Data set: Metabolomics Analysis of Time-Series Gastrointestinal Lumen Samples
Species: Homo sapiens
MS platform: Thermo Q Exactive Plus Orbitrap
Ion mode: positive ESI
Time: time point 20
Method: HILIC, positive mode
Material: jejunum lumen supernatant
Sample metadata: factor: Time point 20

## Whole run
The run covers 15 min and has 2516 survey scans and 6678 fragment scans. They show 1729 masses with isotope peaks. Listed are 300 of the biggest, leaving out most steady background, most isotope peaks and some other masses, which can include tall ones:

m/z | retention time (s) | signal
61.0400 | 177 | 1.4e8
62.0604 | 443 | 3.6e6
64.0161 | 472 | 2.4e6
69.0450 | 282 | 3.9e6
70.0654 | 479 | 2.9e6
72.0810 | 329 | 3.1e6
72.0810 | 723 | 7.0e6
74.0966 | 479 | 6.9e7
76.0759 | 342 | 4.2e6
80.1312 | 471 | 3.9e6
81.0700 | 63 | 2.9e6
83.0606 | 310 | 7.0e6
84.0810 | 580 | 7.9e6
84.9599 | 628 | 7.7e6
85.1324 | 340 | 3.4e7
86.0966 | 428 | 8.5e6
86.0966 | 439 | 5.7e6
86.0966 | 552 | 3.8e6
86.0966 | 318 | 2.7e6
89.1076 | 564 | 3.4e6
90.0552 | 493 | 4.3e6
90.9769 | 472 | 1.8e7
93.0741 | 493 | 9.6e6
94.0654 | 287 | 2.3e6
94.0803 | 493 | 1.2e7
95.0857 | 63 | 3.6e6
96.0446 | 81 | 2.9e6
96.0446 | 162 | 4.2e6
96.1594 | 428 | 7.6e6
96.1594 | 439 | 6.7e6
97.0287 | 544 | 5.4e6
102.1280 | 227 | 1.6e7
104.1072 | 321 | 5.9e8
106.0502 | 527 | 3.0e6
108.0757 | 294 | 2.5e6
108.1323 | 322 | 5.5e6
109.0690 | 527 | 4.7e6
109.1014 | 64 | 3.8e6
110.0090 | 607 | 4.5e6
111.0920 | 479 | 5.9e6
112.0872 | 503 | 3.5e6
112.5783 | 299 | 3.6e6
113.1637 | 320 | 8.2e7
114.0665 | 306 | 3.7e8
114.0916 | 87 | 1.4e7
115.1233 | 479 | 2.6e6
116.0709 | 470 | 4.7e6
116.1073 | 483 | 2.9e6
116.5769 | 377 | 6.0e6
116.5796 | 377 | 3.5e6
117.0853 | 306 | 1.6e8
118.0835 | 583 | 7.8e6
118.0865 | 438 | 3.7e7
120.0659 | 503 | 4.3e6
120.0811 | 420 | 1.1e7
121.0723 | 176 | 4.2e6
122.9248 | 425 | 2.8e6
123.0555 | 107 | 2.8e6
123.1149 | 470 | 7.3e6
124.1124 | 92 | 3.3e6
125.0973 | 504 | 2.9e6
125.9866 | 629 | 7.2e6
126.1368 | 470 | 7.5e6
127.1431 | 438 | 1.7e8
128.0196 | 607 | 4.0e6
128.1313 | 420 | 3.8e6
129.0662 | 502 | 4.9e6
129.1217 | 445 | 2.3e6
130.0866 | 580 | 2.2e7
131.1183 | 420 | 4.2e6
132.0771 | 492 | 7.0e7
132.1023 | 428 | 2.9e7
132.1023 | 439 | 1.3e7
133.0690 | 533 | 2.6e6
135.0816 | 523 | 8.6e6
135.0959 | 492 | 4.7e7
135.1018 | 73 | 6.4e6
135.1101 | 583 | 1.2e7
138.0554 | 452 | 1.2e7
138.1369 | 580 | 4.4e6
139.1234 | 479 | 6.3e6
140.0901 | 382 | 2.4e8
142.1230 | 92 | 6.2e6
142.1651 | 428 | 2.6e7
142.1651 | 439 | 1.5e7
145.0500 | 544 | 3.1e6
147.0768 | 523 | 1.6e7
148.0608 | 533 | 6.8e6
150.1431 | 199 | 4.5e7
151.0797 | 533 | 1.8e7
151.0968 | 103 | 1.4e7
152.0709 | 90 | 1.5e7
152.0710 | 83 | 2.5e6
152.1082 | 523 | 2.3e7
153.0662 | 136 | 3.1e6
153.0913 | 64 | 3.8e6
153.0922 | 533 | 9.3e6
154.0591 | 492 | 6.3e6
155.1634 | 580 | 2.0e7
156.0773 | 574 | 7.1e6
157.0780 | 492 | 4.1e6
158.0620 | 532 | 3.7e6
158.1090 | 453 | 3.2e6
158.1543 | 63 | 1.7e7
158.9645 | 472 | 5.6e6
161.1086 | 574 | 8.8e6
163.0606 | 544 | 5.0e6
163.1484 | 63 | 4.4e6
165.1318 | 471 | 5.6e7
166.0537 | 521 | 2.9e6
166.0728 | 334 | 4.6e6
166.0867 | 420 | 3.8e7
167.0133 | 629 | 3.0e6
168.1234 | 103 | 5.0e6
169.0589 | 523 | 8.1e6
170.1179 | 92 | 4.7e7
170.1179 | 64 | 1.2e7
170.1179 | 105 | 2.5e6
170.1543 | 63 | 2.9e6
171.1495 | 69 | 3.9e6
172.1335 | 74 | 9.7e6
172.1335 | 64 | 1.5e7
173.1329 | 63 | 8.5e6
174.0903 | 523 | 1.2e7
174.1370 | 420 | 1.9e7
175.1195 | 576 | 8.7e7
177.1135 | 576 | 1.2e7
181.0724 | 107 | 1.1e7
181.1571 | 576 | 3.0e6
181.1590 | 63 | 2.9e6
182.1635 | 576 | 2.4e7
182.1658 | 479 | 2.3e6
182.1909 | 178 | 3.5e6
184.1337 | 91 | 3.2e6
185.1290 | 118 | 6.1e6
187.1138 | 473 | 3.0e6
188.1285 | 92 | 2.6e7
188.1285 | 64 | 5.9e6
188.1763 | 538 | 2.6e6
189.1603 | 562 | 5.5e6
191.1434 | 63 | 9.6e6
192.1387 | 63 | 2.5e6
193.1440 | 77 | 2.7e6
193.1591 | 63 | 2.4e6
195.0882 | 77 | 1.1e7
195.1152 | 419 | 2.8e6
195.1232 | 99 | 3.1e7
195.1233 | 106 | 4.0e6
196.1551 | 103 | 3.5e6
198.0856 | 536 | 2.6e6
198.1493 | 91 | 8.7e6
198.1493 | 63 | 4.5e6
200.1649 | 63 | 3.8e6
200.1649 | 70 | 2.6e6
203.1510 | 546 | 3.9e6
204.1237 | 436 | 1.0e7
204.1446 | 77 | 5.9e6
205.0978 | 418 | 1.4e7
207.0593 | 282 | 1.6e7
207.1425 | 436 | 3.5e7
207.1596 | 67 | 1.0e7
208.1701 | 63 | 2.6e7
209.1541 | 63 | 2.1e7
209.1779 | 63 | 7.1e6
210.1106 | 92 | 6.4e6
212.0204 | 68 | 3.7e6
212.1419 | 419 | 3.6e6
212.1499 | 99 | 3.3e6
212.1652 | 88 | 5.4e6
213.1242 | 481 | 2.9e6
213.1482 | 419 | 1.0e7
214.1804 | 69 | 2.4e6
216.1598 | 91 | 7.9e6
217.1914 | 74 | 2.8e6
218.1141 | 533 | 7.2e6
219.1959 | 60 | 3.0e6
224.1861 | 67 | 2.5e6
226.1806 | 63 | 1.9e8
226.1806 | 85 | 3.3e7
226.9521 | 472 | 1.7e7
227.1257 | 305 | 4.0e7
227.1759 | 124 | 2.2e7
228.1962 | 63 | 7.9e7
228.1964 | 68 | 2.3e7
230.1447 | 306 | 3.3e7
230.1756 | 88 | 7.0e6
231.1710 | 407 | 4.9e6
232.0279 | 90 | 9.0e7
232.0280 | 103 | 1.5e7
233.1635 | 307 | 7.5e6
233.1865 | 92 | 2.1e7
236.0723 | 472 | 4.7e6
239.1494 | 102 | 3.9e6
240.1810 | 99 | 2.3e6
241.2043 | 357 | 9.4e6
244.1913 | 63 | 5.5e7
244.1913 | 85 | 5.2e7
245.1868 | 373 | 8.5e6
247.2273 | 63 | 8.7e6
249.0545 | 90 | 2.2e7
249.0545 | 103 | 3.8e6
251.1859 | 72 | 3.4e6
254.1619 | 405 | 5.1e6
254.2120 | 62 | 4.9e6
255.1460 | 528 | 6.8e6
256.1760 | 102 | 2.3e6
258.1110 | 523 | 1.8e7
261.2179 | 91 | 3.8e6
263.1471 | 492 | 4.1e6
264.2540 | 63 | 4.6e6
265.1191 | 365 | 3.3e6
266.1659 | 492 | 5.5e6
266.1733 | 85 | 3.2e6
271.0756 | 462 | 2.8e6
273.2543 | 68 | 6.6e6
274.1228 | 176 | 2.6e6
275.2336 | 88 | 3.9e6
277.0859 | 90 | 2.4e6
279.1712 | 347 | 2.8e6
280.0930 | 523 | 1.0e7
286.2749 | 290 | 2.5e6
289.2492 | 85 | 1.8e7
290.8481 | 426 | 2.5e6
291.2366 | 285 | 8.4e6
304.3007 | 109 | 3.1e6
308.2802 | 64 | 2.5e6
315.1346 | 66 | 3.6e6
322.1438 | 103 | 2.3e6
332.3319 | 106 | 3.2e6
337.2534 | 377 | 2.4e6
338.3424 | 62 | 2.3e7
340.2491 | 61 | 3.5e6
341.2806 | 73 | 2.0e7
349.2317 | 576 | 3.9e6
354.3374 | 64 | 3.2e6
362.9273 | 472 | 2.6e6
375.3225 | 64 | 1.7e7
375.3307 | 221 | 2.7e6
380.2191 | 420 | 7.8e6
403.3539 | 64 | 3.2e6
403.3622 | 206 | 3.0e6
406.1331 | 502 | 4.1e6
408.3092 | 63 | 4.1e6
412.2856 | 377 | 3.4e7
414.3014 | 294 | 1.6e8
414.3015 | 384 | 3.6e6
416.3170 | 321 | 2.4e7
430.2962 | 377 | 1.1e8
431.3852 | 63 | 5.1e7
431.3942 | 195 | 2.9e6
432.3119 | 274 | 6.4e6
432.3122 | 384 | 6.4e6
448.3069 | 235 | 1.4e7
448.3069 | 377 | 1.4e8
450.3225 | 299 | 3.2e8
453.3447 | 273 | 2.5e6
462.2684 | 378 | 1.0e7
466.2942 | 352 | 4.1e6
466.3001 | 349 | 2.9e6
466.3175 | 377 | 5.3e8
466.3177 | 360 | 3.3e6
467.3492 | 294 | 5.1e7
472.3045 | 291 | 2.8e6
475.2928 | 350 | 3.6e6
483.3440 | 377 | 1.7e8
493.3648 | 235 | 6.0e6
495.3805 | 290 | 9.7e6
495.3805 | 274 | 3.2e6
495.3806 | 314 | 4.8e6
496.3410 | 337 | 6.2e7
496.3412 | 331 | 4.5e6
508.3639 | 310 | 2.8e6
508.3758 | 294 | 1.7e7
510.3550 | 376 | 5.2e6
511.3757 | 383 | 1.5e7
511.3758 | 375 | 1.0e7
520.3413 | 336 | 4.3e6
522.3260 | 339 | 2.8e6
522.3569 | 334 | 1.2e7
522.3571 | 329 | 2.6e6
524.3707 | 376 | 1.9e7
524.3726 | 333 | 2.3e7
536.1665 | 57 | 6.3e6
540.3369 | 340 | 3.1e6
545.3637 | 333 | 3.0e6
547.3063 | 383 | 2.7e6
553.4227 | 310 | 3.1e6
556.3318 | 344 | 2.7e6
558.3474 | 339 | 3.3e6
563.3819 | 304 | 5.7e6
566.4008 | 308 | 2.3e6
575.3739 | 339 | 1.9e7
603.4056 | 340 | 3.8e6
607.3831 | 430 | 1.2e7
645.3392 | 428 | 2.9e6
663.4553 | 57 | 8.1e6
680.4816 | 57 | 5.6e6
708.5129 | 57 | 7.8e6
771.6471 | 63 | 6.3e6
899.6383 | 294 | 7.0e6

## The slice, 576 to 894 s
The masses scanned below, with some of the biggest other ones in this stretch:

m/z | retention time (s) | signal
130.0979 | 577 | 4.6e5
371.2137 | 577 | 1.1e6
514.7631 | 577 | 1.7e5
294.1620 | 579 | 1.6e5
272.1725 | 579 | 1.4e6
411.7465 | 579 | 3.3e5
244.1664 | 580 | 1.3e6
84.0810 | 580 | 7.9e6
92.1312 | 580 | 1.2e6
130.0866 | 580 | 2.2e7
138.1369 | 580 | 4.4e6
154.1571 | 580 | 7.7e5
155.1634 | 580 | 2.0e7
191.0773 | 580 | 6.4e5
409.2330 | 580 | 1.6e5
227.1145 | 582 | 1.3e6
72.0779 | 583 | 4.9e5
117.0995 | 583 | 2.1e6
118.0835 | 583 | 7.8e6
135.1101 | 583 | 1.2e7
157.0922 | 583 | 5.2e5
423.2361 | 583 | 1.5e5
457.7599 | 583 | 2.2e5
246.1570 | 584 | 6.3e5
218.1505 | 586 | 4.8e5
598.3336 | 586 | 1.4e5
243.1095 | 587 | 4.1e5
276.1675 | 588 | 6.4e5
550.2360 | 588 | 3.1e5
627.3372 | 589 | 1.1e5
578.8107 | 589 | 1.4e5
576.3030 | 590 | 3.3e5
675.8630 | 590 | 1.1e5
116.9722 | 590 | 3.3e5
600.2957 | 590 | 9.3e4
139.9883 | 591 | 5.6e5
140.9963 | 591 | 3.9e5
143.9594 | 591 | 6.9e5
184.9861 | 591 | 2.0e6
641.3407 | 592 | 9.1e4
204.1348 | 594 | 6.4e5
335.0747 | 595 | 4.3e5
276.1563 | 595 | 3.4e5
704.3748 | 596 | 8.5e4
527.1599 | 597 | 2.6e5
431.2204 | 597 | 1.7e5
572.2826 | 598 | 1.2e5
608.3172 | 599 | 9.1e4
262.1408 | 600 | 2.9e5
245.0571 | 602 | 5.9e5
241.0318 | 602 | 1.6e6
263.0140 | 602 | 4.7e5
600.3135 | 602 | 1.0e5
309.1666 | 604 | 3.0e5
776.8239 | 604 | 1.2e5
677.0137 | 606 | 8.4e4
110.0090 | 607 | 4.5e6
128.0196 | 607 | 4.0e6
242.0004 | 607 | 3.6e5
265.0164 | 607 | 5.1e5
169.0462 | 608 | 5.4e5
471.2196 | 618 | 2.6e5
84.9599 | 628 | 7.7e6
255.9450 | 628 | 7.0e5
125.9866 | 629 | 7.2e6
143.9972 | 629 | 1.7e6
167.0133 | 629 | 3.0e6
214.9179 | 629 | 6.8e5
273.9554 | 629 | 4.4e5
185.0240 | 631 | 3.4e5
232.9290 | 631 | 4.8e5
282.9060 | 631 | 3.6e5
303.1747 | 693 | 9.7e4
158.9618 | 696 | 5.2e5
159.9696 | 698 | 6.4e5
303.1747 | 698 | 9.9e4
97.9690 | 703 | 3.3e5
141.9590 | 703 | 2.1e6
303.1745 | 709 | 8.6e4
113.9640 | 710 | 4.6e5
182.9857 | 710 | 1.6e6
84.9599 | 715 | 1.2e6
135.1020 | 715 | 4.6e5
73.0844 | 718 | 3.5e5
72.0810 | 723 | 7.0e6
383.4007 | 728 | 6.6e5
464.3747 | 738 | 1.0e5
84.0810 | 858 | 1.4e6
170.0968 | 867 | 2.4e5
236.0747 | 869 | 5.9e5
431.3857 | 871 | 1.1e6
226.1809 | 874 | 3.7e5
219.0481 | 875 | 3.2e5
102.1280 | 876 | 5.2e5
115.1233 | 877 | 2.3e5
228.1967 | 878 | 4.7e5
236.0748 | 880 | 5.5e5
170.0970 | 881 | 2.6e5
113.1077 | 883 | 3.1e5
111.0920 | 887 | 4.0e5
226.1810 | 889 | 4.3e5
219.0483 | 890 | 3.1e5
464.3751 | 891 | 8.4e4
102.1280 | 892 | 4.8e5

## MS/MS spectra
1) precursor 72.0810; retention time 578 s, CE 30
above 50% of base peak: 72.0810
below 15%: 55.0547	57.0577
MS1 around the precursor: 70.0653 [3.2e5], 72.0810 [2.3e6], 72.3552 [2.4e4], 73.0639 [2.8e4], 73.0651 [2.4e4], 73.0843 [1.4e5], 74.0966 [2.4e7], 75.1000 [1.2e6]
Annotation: Composition C4H10N+; not identified further. Estimated probability 1.00.
Fragment ions: 55.0547: C4H7+ loss of NH3; 72.0810: C4H10N+ precursor

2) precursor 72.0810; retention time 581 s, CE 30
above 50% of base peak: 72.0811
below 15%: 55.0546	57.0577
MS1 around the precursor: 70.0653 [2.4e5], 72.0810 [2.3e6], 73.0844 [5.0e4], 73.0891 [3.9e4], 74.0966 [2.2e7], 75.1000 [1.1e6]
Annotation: Composition C4H10N+; not identified further. Estimated probability 1.00.
Fragment ions: 55.0546: C4H7+ loss of NH3; 72.0811: C4H10N+ precursor

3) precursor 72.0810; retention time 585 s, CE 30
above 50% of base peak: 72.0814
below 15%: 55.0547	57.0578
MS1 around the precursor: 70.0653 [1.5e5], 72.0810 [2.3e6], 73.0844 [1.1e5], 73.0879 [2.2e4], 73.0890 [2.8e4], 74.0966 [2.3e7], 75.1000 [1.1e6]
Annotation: Composition C4H10N+; not identified further. Estimated probability 1.00.
Fragment ions: 55.0547: C4H7+ loss of NH3; 72.0814: C4H10N+ precursor

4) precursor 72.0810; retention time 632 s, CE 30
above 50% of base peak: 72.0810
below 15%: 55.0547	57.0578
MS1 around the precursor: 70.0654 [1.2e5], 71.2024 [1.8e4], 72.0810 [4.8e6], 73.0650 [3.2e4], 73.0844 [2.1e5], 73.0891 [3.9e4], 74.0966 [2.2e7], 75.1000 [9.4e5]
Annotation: Composition C4H10N+; not identified further. Estimated probability 1.00.
Fragment ions: 55.0547: C4H7+ loss of NH3; 72.0810: C4H10N+ precursor

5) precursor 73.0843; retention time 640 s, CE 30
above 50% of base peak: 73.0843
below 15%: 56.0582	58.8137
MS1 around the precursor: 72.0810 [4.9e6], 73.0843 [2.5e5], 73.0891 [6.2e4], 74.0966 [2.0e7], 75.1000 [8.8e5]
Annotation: Composition C4H10N+; not identified further. What was isolated is the M+1 isotope of that ion.

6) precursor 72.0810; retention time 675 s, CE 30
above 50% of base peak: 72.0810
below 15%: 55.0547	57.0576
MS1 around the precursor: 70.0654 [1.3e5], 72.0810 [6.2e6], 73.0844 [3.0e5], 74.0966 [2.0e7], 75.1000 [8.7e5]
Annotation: Likely formula C4H9N ([M+H]+, ion C4H10N+). Estimated probability 0.92.
Chance of each structure: Pyrrolidine, C1CCNC1 as [M+H]+ 25%; 1-amino-2-methylpropan-2-ol, CC(C)(O)CN as [M+H-H2O]+ 5%; something else 70%
Fragment ions: 55.0547: C4H7+ loss of NH3; 72.0810: C4H10N+ precursor

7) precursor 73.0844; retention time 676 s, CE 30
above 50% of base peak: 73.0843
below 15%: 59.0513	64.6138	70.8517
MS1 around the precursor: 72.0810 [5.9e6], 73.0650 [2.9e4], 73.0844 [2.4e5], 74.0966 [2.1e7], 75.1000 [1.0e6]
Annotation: Composition C4H10N+; not identified further. What was isolated is the M+1 isotope of that ion.

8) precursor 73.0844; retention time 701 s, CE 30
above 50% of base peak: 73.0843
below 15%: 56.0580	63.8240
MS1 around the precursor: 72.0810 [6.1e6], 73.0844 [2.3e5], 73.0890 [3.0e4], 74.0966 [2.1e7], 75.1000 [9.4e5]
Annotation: Composition C4H10N+; not identified further. What was isolated is the M+1 isotope of that ion.

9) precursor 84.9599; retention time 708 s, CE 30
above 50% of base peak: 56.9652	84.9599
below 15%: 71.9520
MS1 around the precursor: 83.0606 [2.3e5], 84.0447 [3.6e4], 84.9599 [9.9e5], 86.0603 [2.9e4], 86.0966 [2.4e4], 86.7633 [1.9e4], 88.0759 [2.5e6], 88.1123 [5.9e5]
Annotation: Reads as inorganic or metal-containing ion. A better scan would help confirm this. Estimated probability 0.78.

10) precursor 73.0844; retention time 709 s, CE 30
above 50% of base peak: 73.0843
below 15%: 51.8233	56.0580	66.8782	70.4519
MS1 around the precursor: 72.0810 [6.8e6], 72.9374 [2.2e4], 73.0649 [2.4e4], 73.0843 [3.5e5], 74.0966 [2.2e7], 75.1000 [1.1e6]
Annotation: Composition C4H10N+; not identified further. What was isolated is the M+1 isotope of that ion.

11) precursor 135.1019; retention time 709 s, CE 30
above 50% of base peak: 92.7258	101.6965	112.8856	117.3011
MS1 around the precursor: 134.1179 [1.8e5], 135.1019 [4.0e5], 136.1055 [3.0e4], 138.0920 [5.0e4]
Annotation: Composition C6H15O3+; not identified further. A better scan would help confirm this. Some main peaks are unassigned, so the spectrum may be mixed.

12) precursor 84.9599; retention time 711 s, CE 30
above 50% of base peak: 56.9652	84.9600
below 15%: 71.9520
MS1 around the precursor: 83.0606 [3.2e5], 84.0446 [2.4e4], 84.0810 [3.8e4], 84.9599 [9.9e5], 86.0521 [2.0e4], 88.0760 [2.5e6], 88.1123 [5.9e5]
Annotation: Reads as inorganic or metal-containing ion. A better scan would help confirm this. Estimated probability 0.78.

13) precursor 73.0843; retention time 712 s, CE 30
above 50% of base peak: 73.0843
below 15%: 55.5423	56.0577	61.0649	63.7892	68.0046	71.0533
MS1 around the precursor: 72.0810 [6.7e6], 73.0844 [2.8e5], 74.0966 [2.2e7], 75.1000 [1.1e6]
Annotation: Composition C4H10N+; not identified further. What was isolated is the M+1 isotope of that ion.

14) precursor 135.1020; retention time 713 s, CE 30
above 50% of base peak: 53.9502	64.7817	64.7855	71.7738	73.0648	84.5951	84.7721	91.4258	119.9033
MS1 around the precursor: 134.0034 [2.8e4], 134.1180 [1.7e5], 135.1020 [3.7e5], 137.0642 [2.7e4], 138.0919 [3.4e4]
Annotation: Likely formula C6H14O3 ([M+H]+, ion C6H15O3+). Some main peaks are unassigned, so the spectrum may be mixed.

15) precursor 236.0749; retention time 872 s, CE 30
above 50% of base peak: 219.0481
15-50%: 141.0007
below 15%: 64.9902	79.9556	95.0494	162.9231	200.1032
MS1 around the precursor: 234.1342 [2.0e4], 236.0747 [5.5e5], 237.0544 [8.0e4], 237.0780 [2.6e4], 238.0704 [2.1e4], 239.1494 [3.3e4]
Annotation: Best structure, with high confidence: Diphenylsulfone, O=S(=O)(c1ccccc1)c1ccccc1 (C12H10O2S, [M+NH4]+). Estimated probability 0.94. Class: Benzene and substituted derivatives.
Chance of each structure for C12H10O2S [M+NH4]+: Diphenylsulfone, O=S(=O)(c1ccccc1)c1ccccc1 94%; something else 6%
Fragment ions: 95.0494: C6H7O+; 141.0007: C6H5O2S+ from *S(=O)(=O)c1ccccc1; 219.0481: C12H11O2S+ loss of NH3

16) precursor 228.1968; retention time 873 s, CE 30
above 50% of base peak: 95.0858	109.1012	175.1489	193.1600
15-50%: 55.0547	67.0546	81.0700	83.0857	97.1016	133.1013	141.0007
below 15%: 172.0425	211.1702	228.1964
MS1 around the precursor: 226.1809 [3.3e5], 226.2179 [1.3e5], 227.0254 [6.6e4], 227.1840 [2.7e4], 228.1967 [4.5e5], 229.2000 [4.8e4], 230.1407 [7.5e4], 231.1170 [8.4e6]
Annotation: Composition C13H26NO2+; not identified further. Estimated probability 1.00.
Fragment ions: 55.0547: C4H7+; 67.0546: C5H7+; 81.0700: C6H9+; 83.0857: C6H11+; 95.0858: C7H11+; 97.1016: C7H13+; 109.1012: C8H13+; 133.1013: C10H13+; 175.1489: C13H19+ loss of 2 H2O + NH3; 193.1600: C13H21O+ loss of H2O + NH3; 211.1702: C13H23O2+ loss of NH3; 228.1964: C13H26NO2+ precursor

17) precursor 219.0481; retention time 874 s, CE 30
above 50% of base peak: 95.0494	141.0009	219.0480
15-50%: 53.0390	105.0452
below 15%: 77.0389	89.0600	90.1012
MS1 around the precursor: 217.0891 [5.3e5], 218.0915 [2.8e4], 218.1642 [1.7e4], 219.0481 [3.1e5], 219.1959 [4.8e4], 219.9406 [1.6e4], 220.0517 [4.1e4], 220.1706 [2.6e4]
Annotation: Composition C12H11O2S+; not identified further. Estimated probability 1.00.
Fragment ions: 53.0390: C4H5+; 77.0389: C6H5+; 95.0494: C6H7O+; 141.0009: C6H5O2S+ loss of C6H6; 219.0480: C12H11O2S+ precursor

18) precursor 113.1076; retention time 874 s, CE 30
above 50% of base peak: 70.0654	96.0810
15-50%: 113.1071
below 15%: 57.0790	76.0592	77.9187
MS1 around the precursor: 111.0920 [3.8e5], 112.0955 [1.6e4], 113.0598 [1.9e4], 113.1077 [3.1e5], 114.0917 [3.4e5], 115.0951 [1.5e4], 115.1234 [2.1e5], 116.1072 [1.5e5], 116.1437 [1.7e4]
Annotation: Likely formula C6H12N2 ([M+H]+, ion C6H13N2+). Estimated probability 0.88.
Fragment ions: 70.0654: C4H8N+ loss of C2H5N; 96.0810: C6H10N+ loss of NH3; 113.1071: C6H13N2+ precursor

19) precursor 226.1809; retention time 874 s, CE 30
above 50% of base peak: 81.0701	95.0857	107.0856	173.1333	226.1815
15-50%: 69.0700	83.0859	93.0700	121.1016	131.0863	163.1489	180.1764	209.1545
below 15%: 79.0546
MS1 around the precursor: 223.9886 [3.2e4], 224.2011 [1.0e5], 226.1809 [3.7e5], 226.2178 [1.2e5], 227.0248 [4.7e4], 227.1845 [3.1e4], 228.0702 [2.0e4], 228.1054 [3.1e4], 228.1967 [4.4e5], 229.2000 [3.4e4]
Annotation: Composition C13H24NO2+; not identified further. Estimated probability 0.98.
Fragment ions: 69.0700: C5H9+; 79.0546: C6H7+; 81.0701: C6H9+; 83.0859: C6H11+; 93.0700: C7H9+; 95.0857: C7H11+; 107.0856: C8H11+; 121.1016: C9H13+; 131.0863: C10H11+; 163.1489: C12H19+ loss of CH5NO2; 173.1333: C13H17+ loss of 2 H2O + NH3; 209.1545: C13H21O2+ loss of NH3; 226.1815: C13H24NO2+ precursor

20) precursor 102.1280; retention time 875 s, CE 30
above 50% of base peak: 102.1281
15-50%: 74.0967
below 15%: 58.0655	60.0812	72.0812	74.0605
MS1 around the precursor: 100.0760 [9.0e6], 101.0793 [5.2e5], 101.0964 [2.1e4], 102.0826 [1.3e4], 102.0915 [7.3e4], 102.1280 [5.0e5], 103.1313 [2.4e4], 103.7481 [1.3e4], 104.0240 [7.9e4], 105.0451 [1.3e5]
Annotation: Composition C6H16N+; not identified further. Estimated probability 1.00. Class: Organonitrogen compounds.
Fragment ions: 58.0655: C3H8N+ loss of C3H8; 60.0812: C3H10N+ loss of C3H6; 72.0812: C4H10N+ loss of C2H6; 74.0967: C4H12N+ loss of C2H4; 102.1281: C6H16N+ precursor

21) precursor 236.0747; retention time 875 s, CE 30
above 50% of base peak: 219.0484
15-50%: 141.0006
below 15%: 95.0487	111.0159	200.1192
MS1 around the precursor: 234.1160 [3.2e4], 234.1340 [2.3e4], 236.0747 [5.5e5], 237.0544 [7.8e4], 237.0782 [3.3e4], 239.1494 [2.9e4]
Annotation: Best structure, with high confidence: Diphenylsulfone, O=S(=O)(c1ccccc1)c1ccccc1 (C12H10O2S, [M+NH4]+). Estimated probability 0.95.
Chance of each structure for C12H10O2S [M+NH4]+: Diphenylsulfone, O=S(=O)(c1ccccc1)c1ccccc1 95%; something else 5%
Fragment ions: 95.0487: C6H7O+; 141.0006: C6H5O2S+ from *S(=O)(=O)c1ccccc1; 219.0484: C12H11O2S+ loss of NH3

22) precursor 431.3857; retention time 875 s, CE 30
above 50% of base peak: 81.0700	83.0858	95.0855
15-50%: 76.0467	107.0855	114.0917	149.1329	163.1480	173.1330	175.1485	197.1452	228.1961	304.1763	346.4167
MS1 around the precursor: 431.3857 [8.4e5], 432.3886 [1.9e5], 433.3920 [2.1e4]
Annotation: Precursor ion composition C24H51N2O4+; no structure assigned.
Fragment ions: 81.0700: C6H9+; 83.0858: C6H11+; 95.0855: C7H11+; 107.0855: C8H11+; 114.0917: C6H12NO+; 149.1329: C11H17+; 163.1480: C12H19+; 173.1330: C13H17+; 175.1485: C13H19+; 228.1961: C13H26NO2+

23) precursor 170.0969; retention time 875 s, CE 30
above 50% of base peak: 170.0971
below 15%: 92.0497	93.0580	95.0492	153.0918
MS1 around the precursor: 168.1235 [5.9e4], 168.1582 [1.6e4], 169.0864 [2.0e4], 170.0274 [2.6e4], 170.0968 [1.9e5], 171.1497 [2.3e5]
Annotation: Composition C12H12N+; not identified further. Estimated probability 1.00.
Fragment ions: 92.0497: C6H6N+ loss of C6H6; 93.0580: C6H7N+•; 170.0971: C12H12N+ precursor

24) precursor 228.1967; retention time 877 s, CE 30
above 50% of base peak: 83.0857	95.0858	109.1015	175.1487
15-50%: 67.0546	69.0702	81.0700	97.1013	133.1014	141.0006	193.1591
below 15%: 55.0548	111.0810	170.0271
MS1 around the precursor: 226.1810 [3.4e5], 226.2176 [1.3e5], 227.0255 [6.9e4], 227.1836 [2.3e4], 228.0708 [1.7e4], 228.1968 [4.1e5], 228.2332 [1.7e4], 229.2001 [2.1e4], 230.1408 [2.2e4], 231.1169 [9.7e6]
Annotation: Composition C13H26NO2+; not identified further. Estimated probability 1.00.
Fragment ions: 55.0548: C4H7+; 67.0546: C5H7+; 69.0702: C5H9+; 81.0700: C6H9+; 83.0857: C6H11+; 95.0858: C7H11+; 97.1013: C7H13+; 109.1015: C8H13+; 111.0810: C7H11O+; 133.1014: C10H13+; 175.1487: C13H19+ loss of 2 H2O + NH3; 193.1591: C13H21O+ loss of H2O + NH3

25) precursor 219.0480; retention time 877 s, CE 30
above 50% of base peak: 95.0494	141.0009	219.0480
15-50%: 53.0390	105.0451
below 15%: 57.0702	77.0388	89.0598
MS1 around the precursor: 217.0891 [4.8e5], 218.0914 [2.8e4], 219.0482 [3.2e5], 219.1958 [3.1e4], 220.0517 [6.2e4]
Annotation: Composition C12H11O2S+; not identified further. Estimated probability 1.00.
Fragment ions: 53.0390: C4H5+; 77.0388: C6H5+; 95.0494: C6H7O+; 141.0009: C6H5O2S+ loss of C6H6; 219.0480: C12H11O2S+ precursor

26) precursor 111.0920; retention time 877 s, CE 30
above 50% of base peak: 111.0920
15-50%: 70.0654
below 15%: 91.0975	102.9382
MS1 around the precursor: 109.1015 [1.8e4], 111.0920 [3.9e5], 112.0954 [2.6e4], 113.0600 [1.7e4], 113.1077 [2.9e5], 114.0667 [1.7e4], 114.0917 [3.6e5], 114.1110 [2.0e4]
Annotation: Composition C6H11N2+; not identified further. Estimated probability 0.99.
Fragment ions: 70.0654: C4H8N+ loss of C2H3N; 111.0920: C6H11N2+ precursor

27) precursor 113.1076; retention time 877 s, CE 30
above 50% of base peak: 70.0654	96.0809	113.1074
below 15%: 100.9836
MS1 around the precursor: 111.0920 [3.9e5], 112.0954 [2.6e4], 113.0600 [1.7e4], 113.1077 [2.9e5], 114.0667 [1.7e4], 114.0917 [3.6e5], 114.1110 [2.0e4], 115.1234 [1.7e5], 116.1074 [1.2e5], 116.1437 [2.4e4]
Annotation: Composition C6H13N2+; not identified further. Estimated probability 0.99.
Fragment ions: 70.0654: C4H8N+ loss of C2H5N; 96.0809: C6H10N+ loss of NH3; 113.1074: C6H13N2+ precursor

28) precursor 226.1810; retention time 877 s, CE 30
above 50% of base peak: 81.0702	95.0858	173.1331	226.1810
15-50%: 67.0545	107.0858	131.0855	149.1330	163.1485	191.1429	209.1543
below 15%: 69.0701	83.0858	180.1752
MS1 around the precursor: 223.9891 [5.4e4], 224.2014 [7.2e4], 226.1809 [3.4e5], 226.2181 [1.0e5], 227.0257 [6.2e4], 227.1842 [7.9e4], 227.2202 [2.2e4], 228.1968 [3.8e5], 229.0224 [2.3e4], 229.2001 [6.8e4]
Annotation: Composition C13H24NO2+; not identified further. Estimated probability 0.99.
Fragment ions: 67.0545: C5H7+; 69.0701: C5H9+; 81.0702: C6H9+; 83.0858: C6H11+; 95.0858: C7H11+; 107.0858: C8H11+; 131.0855: C10H11+; 149.1330: C11H17+ loss of C2H7NO2; 163.1485: C12H19+ loss of CH5NO2; 173.1331: C13H17+ loss of 2 H2O + NH3; 180.1752: C12H22N+ loss of CH2O2; 191.1429: C13H19O+ loss of H2O + NH3; 209.1543: C13H21O2+ loss of NH3; 226.1810: C13H24NO2+ precursor

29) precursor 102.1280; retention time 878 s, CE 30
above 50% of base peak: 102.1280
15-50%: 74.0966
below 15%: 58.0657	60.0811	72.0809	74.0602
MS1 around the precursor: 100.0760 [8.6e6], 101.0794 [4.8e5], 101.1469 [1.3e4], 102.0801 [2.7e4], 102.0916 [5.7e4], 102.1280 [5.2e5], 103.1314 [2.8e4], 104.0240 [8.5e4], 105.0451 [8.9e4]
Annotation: Composition C6H16N+; not identified further. Estimated probability 1.00.
Fragment ions: 58.0657: C3H8N+ loss of C3H8; 60.0811: C3H10N+ loss of C3H6; 72.0809: C4H10N+ loss of C2H6; 74.0966: C4H12N+ loss of C2H4; 102.1280: C6H16N+ precursor

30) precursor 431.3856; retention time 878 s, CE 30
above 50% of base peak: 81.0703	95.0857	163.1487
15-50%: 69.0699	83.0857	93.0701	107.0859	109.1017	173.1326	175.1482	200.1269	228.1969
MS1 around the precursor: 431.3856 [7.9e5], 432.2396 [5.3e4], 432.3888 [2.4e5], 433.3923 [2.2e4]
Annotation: The ion is best explained as C24H51N2O4+.
Fragment ions: 69.0699: C5H9+; 81.0703: C6H9+; 83.0857: C6H11+; 93.0701: C7H9+; 95.0857: C7H11+; 107.0859: C8H11+; 109.1017: C8H13+; 163.1487: C12H19+; 173.1326: C13H17+; 175.1482: C13H19+; 228.1969: C13H26NO2+

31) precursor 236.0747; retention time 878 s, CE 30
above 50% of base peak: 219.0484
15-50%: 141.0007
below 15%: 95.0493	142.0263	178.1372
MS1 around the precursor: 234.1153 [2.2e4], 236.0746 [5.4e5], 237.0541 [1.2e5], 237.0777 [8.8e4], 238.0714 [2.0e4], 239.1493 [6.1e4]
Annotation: Best structure, with high confidence: Diphenylsulfone, O=S(=O)(c1ccccc1)c1ccccc1 (C12H10O2S, [M+NH4]+). Estimated probability 0.95.
Chance of each structure for C12H10O2S [M+NH4]+: Diphenylsulfone, O=S(=O)(c1ccccc1)c1ccccc1 95%; something else 5%
Fragment ions: 95.0493: C6H7O+; 141.0007: C6H5O2S+ from *S(=O)(=O)c1ccccc1; 219.0484: C12H11O2S+ loss of NH3

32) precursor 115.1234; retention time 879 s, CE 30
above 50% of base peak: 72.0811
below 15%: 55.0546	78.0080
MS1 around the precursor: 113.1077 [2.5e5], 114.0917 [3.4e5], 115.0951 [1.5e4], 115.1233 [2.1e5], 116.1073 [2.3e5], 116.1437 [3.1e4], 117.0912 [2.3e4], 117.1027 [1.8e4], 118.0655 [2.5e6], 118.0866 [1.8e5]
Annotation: Composition C6H15N2+; not identified further. Estimated probability 1.00.
Fragment ions: 55.0546: C4H7+ loss of C2H8N2; 72.0811: C4H10N+ loss of C2H5N

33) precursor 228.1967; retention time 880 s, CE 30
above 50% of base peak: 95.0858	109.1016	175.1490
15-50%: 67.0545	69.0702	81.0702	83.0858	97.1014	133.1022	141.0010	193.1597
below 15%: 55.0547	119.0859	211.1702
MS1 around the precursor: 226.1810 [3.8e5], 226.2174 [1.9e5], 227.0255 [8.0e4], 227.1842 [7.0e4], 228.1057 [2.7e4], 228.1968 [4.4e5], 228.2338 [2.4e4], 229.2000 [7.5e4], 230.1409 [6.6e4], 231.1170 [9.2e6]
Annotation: Composition C13H26NO2+; not identified further. Estimated probability 1.00.
Fragment ions: 55.0547: C4H7+; 67.0545: C5H7+; 69.0702: C5H9+; 81.0702: C6H9+; 83.0858: C6H11+; 95.0858: C7H11+; 97.1014: C7H13+; 109.1016: C8H13+; 119.0859: C9H11+; 133.1022: C10H13+; 175.1490: C13H19+ loss of 2 H2O + NH3; 193.1597: C13H21O+ loss of H2O + NH3; 211.1702: C13H23O2+ loss of NH3

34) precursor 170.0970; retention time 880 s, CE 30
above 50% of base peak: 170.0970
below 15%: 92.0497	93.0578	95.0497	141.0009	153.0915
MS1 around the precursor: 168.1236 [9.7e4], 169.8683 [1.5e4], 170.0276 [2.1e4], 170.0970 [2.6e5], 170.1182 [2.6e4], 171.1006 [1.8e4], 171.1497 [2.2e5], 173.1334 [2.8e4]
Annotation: Composition C12H12N+; not identified further. Estimated probability 1.00. Class: Benzene and substituted derivatives.
Fragment ions: 92.0497: C6H6N+ loss of C6H6; 93.0578: C6H7N+•; 170.0970: C12H12N+ precursor

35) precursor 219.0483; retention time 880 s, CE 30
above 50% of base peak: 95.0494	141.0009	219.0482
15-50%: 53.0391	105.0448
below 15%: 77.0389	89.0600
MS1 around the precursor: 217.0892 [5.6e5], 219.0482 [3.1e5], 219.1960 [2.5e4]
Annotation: Composition C12H11O2S+; not identified further. Estimated probability 1.00. Class: Benzene and substituted derivatives.
Fragment ions: 53.0391: C4H5+; 95.0494: C6H7O+; 141.0009: C6H5O2S+ loss of C6H6; 219.0482: C12H11O2S+ precursor

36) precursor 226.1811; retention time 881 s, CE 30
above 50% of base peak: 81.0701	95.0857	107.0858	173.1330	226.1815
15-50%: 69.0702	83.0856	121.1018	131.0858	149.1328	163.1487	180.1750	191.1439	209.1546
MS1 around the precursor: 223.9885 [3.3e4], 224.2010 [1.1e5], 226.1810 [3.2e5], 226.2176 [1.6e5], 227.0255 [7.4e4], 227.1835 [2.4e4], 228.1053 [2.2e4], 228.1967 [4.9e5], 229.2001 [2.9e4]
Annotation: Composition C13H24NO2+; not identified further. Estimated probability 0.99.
Fragment ions: 69.0702: C5H9+; 81.0701: C6H9+; 83.0856: C6H11+; 95.0857: C7H11+; 107.0858: C8H11+; 121.1018: C9H13+; 131.0858: C10H11+; 149.1328: C11H17+ loss of C2H7NO2; 163.1487: C12H19+ loss of CH5NO2; 173.1330: C13H17+ loss of 2 H2O + NH3; 180.1750: C12H22N+ loss of CH2O2; 191.1439: C13H19O+ loss of H2O + NH3; 209.1546: C13H21O2+ loss of NH3; 226.1815: C13H24NO2+ precursor

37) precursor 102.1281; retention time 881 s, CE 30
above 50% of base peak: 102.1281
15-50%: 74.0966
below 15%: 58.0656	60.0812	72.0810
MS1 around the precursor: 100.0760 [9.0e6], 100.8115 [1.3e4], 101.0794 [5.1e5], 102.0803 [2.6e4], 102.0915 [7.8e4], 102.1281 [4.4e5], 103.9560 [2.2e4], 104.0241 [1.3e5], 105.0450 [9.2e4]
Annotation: Composition C6H16N+; not identified further. Estimated probability 1.00.
Fragment ions: 58.0656: C3H8N+ loss of C3H8; 60.0812: C3H10N+ loss of C3H6; 72.0810: C4H10N+ loss of C2H6; 74.0966: C4H12N+ loss of C2H4; 102.1281: C6H16N+ precursor

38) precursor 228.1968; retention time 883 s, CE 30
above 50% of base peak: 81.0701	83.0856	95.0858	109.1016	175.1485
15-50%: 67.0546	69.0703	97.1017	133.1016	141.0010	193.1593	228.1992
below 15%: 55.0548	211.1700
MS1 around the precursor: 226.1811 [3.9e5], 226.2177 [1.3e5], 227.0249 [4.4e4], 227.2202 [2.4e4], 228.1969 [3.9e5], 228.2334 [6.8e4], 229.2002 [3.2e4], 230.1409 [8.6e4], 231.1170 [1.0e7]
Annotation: Composition C13H26NO2+; not identified further. Estimated probability 1.00.
Fragment ions: 55.0548: C4H7+; 67.0546: C5H7+; 69.0703: C5H9+; 81.0701: C6H9+; 83.0856: C6H11+; 95.0858: C7H11+; 97.1017: C7H13+; 109.1016: C8H13+; 133.1016: C10H13+; 175.1485: C13H19+ loss of 2 H2O + NH3; 193.1593: C13H21O+ loss of H2O + NH3; 211.1700: C13H23O2+ loss of NH3

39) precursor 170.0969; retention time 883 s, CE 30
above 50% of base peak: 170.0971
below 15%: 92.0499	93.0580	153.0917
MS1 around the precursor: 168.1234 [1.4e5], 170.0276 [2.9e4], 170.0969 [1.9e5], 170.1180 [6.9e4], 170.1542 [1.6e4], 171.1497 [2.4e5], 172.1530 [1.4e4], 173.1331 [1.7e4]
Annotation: Composition C12H12N+; not identified further. Estimated probability 1.00.
Fragment ions: 92.0499: C6H6N+ loss of C6H6; 93.0580: C6H7N+•; 170.0971: C12H12N+ precursor

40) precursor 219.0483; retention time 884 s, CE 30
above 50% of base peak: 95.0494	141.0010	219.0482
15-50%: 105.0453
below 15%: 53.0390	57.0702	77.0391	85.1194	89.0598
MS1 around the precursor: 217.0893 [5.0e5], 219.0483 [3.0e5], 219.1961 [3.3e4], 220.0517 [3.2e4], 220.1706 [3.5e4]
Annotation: Likely formula C12H10O2S ([M+H]+, ion C12H11O2S+). Estimated probability 1.00.
Chance of each structure for C12H10O2S [M+H]+: Diphenylsulfone, O=S(=O)(c1ccccc1)c1ccccc1 47%; something else 53%
Fragment ions: 53.0390: C4H5+; 77.0391: C6H5+; 95.0494: C6H7O+; 141.0010: C6H5O2S+ loss of C6H6; 219.0482: C12H11O2S+ precursor

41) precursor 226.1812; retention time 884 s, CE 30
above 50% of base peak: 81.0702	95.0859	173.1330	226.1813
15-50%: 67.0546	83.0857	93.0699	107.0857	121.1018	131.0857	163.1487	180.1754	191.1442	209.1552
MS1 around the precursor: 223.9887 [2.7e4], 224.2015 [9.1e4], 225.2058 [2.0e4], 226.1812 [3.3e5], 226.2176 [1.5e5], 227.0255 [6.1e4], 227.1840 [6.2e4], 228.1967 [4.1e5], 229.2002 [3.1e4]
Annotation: Composition C13H24NO2+; not identified further. Estimated probability 0.98.
Fragment ions: 67.0546: C5H7+; 81.0702: C6H9+; 83.0857: C6H11+; 93.0699: C7H9+; 95.0859: C7H11+; 107.0857: C8H11+; 121.1018: C9H13+; 131.0857: C10H11+; 163.1487: C12H19+ loss of CH5NO2; 173.1330: C13H17+ loss of 2 H2O + NH3; 180.1754: C12H22N+ loss of CH2O2; 191.1442: C13H19O+ loss of H2O + NH3; 209.1552: C13H21O2+ loss of NH3; 226.1813: C13H24NO2+ precursor

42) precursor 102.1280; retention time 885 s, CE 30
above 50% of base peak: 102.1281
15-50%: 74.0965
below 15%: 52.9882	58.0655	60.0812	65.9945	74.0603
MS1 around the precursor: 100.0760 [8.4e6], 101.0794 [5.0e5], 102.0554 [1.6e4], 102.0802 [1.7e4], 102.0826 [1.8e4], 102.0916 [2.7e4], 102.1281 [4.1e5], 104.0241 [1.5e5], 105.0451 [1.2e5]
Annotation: Likely formula C6H15N ([M+H]+, ion C6H16N+). Estimated probability 0.94. Class: Organonitrogen compounds.
Chance of each structure for C6H15N [M+H]+: Dipropylamine, CCCNCCC 39%; Triethylamine, CCN(CC)CC 7%; something else 54%
Fragment ions: 58.0655: C3H8N+ loss of C3H8; 60.0812: C3H10N+ loss of C3H6; 74.0965: C4H12N+ loss of C2H4; 102.1281: C6H16N+ precursor

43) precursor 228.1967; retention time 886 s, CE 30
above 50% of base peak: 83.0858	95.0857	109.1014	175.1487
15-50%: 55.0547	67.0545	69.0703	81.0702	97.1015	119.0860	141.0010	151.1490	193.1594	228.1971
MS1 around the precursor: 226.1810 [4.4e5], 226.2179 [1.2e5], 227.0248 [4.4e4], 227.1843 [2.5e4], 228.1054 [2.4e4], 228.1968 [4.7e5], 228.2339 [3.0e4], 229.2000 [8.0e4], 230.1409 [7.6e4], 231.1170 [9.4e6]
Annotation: Composition C13H26NO2+; not identified further. Estimated probability 1.00.
Fragment ions: 55.0547: C4H7+; 67.0545: C5H7+; 69.0703: C5H9+; 81.0702: C6H9+; 83.0858: C6H11+; 95.0857: C7H11+; 97.1015: C7H13+; 109.1014: C8H13+; 119.0860: C9H11+; 151.1490: C11H19+ loss of C2H7NO2; 175.1487: C13H19+ loss of 2 H2O + NH3; 193.1594: C13H21O+ loss of H2O + NH3; 228.1971: C13H26NO2+ precursor

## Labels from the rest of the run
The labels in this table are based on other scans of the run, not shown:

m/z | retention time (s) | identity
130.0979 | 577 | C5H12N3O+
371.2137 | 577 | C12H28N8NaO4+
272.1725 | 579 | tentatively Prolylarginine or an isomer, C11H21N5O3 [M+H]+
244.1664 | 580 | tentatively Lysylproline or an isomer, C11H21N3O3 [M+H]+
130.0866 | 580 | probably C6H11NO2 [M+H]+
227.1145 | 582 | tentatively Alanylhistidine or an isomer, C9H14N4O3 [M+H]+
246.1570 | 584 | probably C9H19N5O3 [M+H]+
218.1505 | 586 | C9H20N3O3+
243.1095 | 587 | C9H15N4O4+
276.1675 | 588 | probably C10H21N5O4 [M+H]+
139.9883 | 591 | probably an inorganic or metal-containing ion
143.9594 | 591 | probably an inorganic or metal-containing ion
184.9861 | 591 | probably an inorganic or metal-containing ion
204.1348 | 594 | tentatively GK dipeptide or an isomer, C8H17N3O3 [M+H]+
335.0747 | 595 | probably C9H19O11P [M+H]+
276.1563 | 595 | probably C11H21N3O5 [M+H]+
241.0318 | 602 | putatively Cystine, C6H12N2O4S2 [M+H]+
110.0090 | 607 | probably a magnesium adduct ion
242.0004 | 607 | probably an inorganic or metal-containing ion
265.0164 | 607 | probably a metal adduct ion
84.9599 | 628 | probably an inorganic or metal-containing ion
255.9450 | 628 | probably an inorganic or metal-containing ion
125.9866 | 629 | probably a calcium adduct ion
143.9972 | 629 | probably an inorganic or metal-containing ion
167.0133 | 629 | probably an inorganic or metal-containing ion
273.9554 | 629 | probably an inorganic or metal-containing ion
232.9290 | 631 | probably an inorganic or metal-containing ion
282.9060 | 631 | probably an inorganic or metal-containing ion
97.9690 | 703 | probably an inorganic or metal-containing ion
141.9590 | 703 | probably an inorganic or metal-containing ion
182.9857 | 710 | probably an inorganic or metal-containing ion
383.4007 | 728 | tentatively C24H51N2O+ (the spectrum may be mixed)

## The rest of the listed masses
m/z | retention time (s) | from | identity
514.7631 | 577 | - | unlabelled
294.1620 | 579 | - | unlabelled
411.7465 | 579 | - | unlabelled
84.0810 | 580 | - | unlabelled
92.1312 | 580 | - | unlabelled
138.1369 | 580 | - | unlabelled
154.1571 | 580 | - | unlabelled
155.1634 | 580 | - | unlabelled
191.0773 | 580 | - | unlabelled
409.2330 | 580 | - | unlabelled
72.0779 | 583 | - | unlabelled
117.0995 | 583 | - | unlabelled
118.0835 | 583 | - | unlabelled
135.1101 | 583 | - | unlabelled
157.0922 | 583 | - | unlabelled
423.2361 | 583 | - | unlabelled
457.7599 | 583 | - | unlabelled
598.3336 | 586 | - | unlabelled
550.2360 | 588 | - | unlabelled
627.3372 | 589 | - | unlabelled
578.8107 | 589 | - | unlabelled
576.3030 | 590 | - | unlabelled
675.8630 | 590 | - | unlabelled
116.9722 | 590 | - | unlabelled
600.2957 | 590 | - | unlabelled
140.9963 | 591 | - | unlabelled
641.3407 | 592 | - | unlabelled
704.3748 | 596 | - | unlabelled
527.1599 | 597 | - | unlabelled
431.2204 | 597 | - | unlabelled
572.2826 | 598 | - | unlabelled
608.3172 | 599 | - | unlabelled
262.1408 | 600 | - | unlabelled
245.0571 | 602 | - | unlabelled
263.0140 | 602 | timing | probably [M+Na]+ of the molecule that gives 241.0318 (putatively Cystine)
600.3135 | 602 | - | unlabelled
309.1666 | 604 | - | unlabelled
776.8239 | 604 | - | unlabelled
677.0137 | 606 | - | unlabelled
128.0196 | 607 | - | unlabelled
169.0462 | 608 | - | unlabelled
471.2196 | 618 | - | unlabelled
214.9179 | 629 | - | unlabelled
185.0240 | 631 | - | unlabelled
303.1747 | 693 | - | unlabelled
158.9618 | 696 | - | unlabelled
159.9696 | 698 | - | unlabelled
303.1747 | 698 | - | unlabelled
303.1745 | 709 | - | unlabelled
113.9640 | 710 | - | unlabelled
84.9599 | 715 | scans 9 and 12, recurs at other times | probably an inorganic or metal-containing ion (perhaps background, or a peak's tail)
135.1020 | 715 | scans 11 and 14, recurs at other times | probably C6H14O3 [M+H]+ (the spectrum may be mixed) (perhaps background, or a peak's tail)
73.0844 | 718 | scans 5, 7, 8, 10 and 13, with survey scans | probably an isotope peak of 72.0810
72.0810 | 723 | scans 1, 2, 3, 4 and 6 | probably C4H9N [M+H]+
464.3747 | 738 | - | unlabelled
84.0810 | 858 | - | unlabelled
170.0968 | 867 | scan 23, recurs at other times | C12H12N+ (perhaps background, or a peak's tail)
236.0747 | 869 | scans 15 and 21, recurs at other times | Diphenylsulfone, C12H10O2S [M+NH4]+, usually a lab contaminant (perhaps background, or a peak's tail)
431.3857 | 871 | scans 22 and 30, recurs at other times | C24H51N2O4+ (perhaps background, or a peak's tail)
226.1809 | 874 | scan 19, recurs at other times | C13H24NO2+ (perhaps background, or a peak's tail)
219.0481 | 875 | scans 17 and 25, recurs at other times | C12H11O2S+ (perhaps background, or a peak's tail)
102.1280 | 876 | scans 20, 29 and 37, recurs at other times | C6H16N+ (perhaps background, or a peak's tail)
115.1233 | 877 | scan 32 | C6H15N2+
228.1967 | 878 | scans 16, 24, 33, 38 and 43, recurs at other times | C13H26NO2+ (perhaps background, or a peak's tail)
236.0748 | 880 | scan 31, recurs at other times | Diphenylsulfone, C12H10O2S [M+NH4]+, usually a lab contaminant (perhaps background, or a peak's tail)
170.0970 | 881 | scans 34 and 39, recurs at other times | C12H12N+ (perhaps background, or a peak's tail)
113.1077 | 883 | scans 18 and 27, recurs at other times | probably C6H12N2 [M+H]+ (perhaps background, or a peak's tail)
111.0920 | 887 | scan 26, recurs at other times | C6H11N2+ (perhaps background, or a peak's tail)
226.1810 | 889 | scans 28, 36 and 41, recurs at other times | C13H24NO2+ (perhaps background, or a peak's tail)
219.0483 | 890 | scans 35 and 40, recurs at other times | probably C12H10O2S [M+H]+ (perhaps background, or a peak's tail)
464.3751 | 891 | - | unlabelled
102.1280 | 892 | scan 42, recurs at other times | probably C6H15N [M+H]+ (perhaps background, or a peak's tail)

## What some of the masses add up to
- At 602 s, 2 masses probably come from one molecule, putatively Cystine (C6H12N2O4S2): 241.0318 [M+H]+ and 263.0140 [M+Na]+.